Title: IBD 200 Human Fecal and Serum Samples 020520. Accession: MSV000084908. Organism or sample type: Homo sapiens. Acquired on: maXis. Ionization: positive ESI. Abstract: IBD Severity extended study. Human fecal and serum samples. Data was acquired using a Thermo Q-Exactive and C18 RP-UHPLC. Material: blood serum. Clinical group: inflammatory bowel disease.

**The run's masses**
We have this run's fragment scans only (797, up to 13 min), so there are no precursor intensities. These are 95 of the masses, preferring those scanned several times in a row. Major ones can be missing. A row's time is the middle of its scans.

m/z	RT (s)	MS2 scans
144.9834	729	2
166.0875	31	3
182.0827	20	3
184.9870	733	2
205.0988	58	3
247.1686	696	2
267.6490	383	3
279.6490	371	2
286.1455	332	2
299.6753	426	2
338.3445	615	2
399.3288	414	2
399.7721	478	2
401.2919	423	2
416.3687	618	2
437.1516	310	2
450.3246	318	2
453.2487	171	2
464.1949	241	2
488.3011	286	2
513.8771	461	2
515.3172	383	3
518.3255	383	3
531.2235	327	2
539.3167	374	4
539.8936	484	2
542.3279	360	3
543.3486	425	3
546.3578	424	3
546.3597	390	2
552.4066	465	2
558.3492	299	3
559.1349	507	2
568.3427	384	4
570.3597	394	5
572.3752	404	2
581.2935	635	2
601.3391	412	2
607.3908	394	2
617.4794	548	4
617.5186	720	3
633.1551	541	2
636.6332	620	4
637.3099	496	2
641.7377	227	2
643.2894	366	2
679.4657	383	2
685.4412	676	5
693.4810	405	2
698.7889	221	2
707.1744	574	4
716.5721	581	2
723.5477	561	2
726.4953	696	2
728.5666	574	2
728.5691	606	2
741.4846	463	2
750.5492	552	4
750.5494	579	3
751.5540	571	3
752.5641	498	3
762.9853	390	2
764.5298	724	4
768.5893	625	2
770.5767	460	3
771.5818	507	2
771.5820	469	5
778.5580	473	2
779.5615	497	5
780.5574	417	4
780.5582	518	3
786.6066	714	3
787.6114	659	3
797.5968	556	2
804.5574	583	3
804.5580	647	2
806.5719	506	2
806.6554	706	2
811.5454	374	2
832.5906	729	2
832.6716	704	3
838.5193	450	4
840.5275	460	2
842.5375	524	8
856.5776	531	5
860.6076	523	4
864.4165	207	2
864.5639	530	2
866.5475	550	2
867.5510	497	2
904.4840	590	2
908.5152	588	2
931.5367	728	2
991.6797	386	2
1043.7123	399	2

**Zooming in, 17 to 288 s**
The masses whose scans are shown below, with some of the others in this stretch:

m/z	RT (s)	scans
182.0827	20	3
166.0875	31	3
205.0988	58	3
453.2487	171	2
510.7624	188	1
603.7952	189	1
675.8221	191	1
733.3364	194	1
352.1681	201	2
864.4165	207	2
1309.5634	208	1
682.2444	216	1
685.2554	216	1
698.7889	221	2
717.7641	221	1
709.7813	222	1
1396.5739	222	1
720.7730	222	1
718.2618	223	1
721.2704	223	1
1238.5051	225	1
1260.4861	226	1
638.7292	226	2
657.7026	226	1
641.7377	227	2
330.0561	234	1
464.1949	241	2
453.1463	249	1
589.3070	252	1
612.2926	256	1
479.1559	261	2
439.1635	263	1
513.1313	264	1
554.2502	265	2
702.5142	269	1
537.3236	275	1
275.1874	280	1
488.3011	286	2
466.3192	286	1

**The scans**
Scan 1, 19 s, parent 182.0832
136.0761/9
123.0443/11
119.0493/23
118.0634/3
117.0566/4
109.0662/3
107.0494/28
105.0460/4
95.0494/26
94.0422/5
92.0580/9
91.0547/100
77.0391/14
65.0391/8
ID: Composition C9H12NO3+; not identified further. Confidence 1.00. Likely class: Carboxylic acids and derivatives.
Assigned peaks: 65.0391: C5H5+; 77.0391: C6H5+; 91.0547: C7H7+ loss of C2H5NO3; 95.0494: C6H7O+ loss of C3H5NO2; 107.0494: C7H7O+ loss of C2H5NO2; 119.0493: C8H7O+ loss of CH5NO2; 123.0443: C7H7O2+ loss of C2H5NO; 136.0761: C8H10NO+ loss of CH2O2

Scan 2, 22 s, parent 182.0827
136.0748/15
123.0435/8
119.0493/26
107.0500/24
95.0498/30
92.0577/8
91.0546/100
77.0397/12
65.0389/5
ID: Tyrosine, C9H11NO3, [M+H]+, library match (level 2). SMILES NC(Cc1ccc(O)cc1)C(=O)O.
Assigned peaks: 65.0389: C5H5+; 77.0397: C6H5+ phenyl; 91.0546: C7H7+ benzyl/tropylium; 95.0498: C6H7O+ (*c1ccc(O)cc1); 107.0500: C7H7O+ hydroxybenzyl; 119.0493: C8H7O+ loss of CH5NO2; 123.0435: C7H7O2+ loss of C2H5NO

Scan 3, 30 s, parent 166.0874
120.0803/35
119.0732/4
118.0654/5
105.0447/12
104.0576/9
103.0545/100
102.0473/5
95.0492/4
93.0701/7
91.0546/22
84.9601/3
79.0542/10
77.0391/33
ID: Level 2: Phenylalanine | C9H11NO2 | [M+H]+ | NC(Cc1ccccc1)C(=O)O.
Assigned peaks: 77.0391: C6H5+ phenyl; 79.0542: C6H7+ (*c1ccccc1); 91.0546: C7H7+ benzyl/tropylium; 93.0701: C7H9+ (*Cc1ccccc1); 103.0545: C8H7+ loss of CH5NO2; 118.0654: C8H8N+ loss of CH4O2; 120.0803: C8H10N+ phenylalanine immonium

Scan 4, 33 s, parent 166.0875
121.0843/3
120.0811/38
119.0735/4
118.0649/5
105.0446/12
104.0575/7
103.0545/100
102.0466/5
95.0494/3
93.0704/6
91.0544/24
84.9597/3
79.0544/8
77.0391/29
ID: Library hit: Phenylalanine; C9H11NO2; [M+H]+; NC(Cc1ccccc1)C(=O)O.
Assigned peaks: 77.0391: C6H5+ phenyl; 79.0544: C6H7+ (*c1ccccc1); 91.0544: C7H7+ benzyl/tropylium; 93.0704: C7H9+ (*Cc1ccccc1); 103.0545: C8H7+ loss of CH5NO2; 118.0649: C8H8N+ loss of CH4O2; 120.0811: C8H10N+ phenylalanine immonium

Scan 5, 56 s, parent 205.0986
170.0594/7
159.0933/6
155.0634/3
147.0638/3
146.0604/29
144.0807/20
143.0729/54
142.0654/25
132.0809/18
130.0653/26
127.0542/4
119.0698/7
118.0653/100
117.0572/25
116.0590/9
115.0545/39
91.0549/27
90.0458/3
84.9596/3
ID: C11H12N2O2, seen as [M+H]+. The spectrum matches Tryptophan, NC(Cc1c[nH]c2ccccc12)C(=O)O (MSI level 2).
Assigned peaks: 91.0549: C7H7+; 115.0545: C9H7+ loss of C2H6N2O2; 117.0572: C8H7N+•; 118.0653: C8H8N+ (*c1c[nH]c2ccccc12); 127.0542: C10H7+ loss of CH6N2O2; 130.0653: C9H8N+ indolylmethyl (quinolinium); 132.0809: C9H10N+ (*Cc1c[nH]c2ccccc12); 142.0654: C10H8N+ loss of CH5NO2; 143.0729: C10H9N+•; 144.0807: C10H10N+ loss of CH3NO2; 146.0604: C9H8NO+ loss of C2H5NO; 170.0594: C11H8NO+ loss of H2O + NH3

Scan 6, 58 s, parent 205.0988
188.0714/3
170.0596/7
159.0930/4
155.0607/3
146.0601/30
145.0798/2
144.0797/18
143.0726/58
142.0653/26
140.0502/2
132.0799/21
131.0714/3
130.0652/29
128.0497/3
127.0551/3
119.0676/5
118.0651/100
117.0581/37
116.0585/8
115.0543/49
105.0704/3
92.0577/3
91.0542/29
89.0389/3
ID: Tryptophan, C11H12N2O2, [M+H]+, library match (level 2). SMILES c1ccc2[nH]cc(CC(N)C(=O)O)c2c1. Class: Indoles and derivatives.
Assigned peaks: 89.0389: C7H5+; 91.0542: C7H7+; 105.0704: C8H9+; 115.0543: C9H7+ loss of C2H6N2O2; 117.0581: C8H7N+•; 118.0651: C8H8N+ (*c1c[nH]c2ccccc12); 127.0551: C10H7+ loss of CH6N2O2; 128.0497: C9H6N+ loss of C2H7NO2; 130.0652: C9H8N+ indolylmethyl (quinolinium); 140.0502: C10H6N+; 142.0653: C10H8N+ loss of CH5NO2; 143.0726: C10H9N+•; 146.0601: C9H8NO+ loss of C2H5NO; 155.0607: C10H7N2+; 170.0596: C11H8NO+ loss of H2O + NH3

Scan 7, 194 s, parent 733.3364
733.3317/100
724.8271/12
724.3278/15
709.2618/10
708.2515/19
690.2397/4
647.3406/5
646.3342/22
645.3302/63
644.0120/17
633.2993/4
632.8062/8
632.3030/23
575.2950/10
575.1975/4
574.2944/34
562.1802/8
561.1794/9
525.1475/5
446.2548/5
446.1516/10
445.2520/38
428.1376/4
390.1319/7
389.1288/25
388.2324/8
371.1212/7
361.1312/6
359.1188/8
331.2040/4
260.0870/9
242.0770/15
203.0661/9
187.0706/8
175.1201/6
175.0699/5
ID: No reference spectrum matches. Tentative formulas, best first: C38H50N2NaO11+, score 0.11.

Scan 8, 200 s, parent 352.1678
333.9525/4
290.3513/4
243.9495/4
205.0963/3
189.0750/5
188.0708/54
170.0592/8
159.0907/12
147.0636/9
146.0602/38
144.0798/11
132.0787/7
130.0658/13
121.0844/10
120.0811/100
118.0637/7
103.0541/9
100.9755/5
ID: C20H21N3O3, [M+H]+: H-phe-trp-oh or an isomer (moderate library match). NC(Cc1ccccc1)C(=O)NC(Cc1c[nH]c2ccccc12)C(=O)O.
Assigned peaks: 103.0541: C8H7+; 120.0811: C8H10N+; 130.0658: C9H8N+; 146.0602: C9H8NO+; 188.0708: C11H10NO2+

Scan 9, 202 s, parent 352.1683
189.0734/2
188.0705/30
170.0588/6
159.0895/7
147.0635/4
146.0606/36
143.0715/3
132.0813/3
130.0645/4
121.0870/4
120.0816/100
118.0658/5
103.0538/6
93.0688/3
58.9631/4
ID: C20H21N3O3, [M+H]+: H-phe-trp-oh or an isomer (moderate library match). NC(Cc1ccccc1)C(=O)NC(Cc1c[nH]c2ccccc12)C(=O)O. Compound class: Carboxylic acids and derivatives.
Assigned peaks: 103.0538: C8H7+; 120.0816: C8H10N+; 130.0645: C9H8N+; 146.0606: C9H8NO+; 188.0705: C11H10NO2+

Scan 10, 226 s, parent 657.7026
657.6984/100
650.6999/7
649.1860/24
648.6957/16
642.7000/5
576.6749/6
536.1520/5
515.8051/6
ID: Reads as inorganic or metal-containing ion. Confidence 0.65.

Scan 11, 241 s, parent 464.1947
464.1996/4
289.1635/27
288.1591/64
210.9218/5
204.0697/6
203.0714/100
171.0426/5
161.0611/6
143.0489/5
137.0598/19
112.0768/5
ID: C23H30NO9+; most likely C23H29NO9 as [M+H]+. No structure assigned. Confidence 0.97. Likely class: Organooxygen compounds.
Assigned peaks: 112.0768: C6H10NO+; 137.0598: C8H9O2+; 143.0489: C10H7O+; 203.0714: C12H11O3+; 288.1591: C17H22NO3+
Chance of each structure for C23H29NO9 [M+H]+: COc1cc(C=CC=CC(=O)N2CCCCC2)ccc1OC1OC(C(=O)O)C(O)C(O)C1O (in silico), p=0.21; COc1ccc(C=CC=CC(=O)N2CCCCC2)cc1OC1OC(C(=O)O)C(O)C(O)C1O (in silico), p=0.03; none of these, p=0.76

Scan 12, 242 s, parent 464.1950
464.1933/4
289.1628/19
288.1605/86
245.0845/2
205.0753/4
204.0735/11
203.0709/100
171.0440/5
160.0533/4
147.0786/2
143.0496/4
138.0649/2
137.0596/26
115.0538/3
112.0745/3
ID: C23H30NO9+; most likely C23H29NO9 as [M+H]+. No structure assigned. Confidence 0.97.
Assigned peaks: 137.0596: C8H9O2+; 143.0496: C10H7O+; 171.0440: C11H7O2+; 203.0709: C12H11O3+; 288.1605: C17H22NO3+; 464.1933: C23H30NO9+ precursor
Chance of each structure for C23H29NO9 [M+H]+: COc1cc(C=CC=CC(=O)N2CCCCC2)ccc1OC1OC(C(=O)O)C(O)C(O)C1O (in silico), p=0.21; COc1ccc(C=CC=CC(=O)N2CCCCC2)cc1OC1OC(C(=O)O)C(O)C(O)C1O (in silico), p=0.03; none of these, p=0.76

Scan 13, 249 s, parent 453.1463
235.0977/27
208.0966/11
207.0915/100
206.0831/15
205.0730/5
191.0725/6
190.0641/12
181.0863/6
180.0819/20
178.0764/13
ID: Composition C22H22ClN6O3+; not identified further. Confidence 0.93.
Assigned peaks: 180.0819: C13H10N+; 190.0641: C8H13ClNO2+; 205.0730: C9H9N4O2+; 207.0915: C14H11N2+; 235.0977: C14H11N4+

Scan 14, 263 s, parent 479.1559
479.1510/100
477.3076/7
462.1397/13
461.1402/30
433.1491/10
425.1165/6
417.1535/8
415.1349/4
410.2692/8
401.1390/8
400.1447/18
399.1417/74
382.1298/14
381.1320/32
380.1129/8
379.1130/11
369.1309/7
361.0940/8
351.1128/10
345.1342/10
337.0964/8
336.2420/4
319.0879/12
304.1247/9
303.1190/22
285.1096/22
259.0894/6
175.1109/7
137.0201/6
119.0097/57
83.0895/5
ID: Composition C21H28NaO11+; not identified further. Confidence 0.93.
Assigned peaks: 119.0097: C5H4NaO2+; 285.1096: C15H18NaO4+; 345.1342: C19H21O6+; 369.1309: C19H22NaO6+; 399.1417: C20H24NaO7+ loss of CH4O4; 417.1535: C20H26NaO8+ loss of CH2O3; 433.1491: C20H26NaO9+ loss of CH2O2; 479.1510: C21H28NaO11+ precursor

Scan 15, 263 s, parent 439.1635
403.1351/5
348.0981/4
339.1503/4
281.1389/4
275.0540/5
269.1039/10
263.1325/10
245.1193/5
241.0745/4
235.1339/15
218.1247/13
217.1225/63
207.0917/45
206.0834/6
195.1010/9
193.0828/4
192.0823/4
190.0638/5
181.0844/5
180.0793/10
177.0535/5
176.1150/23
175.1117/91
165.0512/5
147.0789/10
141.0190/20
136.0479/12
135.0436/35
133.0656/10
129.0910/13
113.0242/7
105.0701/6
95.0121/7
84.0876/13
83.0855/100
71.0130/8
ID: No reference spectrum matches. No formula scored well. Low-mass fragments fit 141.0190 C6H5O4+, 129.0910 C7H13O2+, 113.0242 C5H5O3+, 105.0701 C8H9+, 83.0855 C6H11+, 71.0130 C3H3O2+.

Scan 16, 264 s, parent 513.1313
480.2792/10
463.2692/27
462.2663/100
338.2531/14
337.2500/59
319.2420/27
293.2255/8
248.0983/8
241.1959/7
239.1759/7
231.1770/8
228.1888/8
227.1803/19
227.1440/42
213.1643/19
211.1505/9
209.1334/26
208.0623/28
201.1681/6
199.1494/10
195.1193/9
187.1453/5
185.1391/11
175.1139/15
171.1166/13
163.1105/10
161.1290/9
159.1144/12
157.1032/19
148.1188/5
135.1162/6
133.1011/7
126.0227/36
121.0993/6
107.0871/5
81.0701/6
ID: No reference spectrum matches. No formula scored well. Low-mass fragments fit 171.1166 C13H15+, 161.1290 C7H17N2O2+, 133.1011 C10H13+, 81.0701 C6H9+.

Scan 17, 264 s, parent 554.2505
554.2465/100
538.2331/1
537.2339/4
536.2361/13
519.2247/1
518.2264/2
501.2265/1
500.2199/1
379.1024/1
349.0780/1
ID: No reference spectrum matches. No formula scored well. Mass differences fit H2O to 536.2361, 2 H2O to 518.2264.

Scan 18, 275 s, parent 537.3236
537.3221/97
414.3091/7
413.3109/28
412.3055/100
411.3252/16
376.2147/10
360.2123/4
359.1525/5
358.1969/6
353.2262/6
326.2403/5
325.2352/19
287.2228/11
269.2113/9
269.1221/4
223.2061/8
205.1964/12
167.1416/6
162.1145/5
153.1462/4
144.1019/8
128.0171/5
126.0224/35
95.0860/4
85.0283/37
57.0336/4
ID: C25H49N2O8S+; most likely C25H48N2O8S as [M+H]+. No structure assigned. Confidence 0.92. Likely class: Fatty Acyls.
Assigned peaks: 85.0283: C4H5O2+; 126.0224: C2H8NO3S+; 128.0171: C5H6NOS+; 144.1019: C7H14NO2+; 205.1964: C15H25+; 223.2061: C15H27O+; 269.2113: C16H29O3+; 287.2228: C16H31O4+; 325.2352: C14H33N2O6+; 376.2147: C18H34NO5S+; 412.3055: C23H42NO5+; 537.3221: C25H49N2O8S+ precursor
Chance of each structure for C25H48N2O8S [M+H]+: C[N+](C)(C)CC(CC(=O)[O-])OC(=O)CCCCCCCCCCCCCCC(=O)NCCS(=O)(=O)O (in silico), p=0.22; none of these, p=0.78

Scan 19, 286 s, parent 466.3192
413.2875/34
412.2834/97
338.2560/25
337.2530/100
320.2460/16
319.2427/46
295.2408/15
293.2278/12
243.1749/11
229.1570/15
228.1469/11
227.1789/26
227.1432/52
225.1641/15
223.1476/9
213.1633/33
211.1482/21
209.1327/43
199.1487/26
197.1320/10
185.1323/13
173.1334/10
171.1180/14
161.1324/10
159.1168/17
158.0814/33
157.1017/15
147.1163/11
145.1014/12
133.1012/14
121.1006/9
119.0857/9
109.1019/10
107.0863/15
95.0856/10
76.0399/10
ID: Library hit: glycocholic acid; C26H43NO6; [M+H]+; CC12C(O)CC3C(C(O)CC4CC(O)CCC43C)C1CCC2C(C)CCC(=O)NCC(=O)O.
Assigned peaks: 107.0863: C8H11+; 109.1019: C8H13+; 119.0857: C9H11+; 121.1006: C9H13+; 133.1012: C10H13+; 145.1014: C11H13+; 147.1163: C11H15+; 157.1017: C12H13+; 158.0814: C7H12NO3+ (*C(C)CCC(=O)NCC(=O)O); 159.1168: C12H15+; 161.1324: C12H17+; 171.1180: C13H15+; 173.1334: C13H17+; 185.1323: C14H17+; 197.1320: C15H17+; 199.1487: C15H19+; 209.1327: C16H17+; 211.1482: C16H19+; 213.1633: C16H21+; 223.1476: C17H19+; 225.1641: C17H21+; 227.1432: C16H19O+; 227.1789: C17H23+; 319.2427: C24H31+; 337.2530: C24H33O+; 412.2834: C23H40O6+•

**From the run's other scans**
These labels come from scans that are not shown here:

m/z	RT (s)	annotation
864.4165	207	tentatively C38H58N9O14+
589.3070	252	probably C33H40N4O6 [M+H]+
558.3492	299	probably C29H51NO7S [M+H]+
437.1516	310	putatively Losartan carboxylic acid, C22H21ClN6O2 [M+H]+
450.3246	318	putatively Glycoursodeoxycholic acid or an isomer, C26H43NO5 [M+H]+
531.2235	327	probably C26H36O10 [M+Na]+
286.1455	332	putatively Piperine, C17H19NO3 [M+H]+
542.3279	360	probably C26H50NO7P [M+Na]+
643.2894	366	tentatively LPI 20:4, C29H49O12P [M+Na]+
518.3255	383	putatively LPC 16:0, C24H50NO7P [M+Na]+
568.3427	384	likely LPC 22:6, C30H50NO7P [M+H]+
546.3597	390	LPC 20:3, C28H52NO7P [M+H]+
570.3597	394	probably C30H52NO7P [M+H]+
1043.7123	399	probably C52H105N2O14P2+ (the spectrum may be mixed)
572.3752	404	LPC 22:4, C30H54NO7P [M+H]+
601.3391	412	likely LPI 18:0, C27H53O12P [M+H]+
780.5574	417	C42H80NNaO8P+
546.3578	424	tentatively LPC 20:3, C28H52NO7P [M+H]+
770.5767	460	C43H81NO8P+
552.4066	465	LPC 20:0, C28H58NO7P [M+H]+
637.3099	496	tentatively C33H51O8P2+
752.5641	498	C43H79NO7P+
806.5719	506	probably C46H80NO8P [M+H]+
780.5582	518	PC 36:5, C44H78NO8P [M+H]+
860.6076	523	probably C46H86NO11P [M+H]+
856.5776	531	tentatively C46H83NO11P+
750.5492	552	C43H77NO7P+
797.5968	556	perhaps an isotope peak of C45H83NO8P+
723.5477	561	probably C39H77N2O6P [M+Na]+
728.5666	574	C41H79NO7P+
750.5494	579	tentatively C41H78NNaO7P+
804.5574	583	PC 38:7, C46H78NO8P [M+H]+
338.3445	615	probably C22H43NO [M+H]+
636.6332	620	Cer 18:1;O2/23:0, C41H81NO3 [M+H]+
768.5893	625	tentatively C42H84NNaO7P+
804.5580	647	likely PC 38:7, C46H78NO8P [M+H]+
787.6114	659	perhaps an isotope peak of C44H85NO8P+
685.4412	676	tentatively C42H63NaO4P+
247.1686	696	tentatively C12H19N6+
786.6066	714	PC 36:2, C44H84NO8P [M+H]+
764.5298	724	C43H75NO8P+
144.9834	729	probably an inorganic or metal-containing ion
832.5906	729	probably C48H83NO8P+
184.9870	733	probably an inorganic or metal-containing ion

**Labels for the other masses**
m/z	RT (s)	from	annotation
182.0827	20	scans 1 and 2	putatively Tyrosine, C9H11NO3 [M+H]+
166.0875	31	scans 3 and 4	putatively Phenylalanine, C9H11NO2 [M+H]+
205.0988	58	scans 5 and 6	putatively Tryptophan, C11H12N2O2 [M+H]+
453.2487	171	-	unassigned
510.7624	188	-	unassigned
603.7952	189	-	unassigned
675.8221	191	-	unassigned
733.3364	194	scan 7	unassigned
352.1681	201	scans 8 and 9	tentatively H-phe-trp-oh or an isomer, C20H21N3O3 [M+H]+
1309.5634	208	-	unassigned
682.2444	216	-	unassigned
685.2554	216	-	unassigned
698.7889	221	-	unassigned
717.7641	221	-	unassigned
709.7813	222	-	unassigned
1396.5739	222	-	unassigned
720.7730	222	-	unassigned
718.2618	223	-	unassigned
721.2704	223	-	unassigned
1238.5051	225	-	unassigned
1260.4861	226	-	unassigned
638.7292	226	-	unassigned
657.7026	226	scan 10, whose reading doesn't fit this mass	unassigned
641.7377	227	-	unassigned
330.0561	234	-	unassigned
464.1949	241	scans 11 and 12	probably C23H29NO9 [M+H]+
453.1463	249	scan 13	C22H22ClN6O3+
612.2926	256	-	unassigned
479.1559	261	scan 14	C21H28NaO11+
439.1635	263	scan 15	unassigned
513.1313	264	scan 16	unassigned
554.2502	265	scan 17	unassigned
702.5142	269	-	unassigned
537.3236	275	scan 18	probably C25H48N2O8S [M+H]+
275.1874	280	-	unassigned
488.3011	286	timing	probably [M+Na]+ of the molecule that gives 466.3192 (putatively glycocholic acid)
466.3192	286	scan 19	putatively glycocholic acid, C26H43NO6 [M+H]+
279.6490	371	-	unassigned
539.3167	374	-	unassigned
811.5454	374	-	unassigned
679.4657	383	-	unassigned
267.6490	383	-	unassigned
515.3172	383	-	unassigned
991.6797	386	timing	probably [2M+H]+ of the molecule that gives 518.3255 (putatively LPC 16:0)
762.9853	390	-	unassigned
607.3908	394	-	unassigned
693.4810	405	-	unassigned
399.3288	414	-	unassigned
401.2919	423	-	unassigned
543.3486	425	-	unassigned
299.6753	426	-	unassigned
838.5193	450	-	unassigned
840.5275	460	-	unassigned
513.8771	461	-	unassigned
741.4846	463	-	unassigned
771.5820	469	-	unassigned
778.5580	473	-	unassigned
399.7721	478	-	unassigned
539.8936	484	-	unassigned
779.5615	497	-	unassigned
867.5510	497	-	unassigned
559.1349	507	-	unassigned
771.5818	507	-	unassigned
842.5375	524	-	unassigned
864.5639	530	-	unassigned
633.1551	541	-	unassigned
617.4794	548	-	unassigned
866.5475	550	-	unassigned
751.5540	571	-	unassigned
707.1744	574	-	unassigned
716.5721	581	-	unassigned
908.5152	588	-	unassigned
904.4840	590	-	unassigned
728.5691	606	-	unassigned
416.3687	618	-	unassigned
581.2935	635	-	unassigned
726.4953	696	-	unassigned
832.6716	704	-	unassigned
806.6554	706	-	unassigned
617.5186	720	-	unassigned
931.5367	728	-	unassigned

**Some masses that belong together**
- At 286 s, 2 masses probably come from one molecule, putatively glycocholic acid (C26H43NO6): 466.3192 [M+H]+ and 488.3011 [M+Na]+.
- At 383 s, 2 masses probably come from one molecule, putatively LPC 16:0 (C24H50NO7P): 518.3255 [M+Na]+ and 991.6797 [2M+H]+.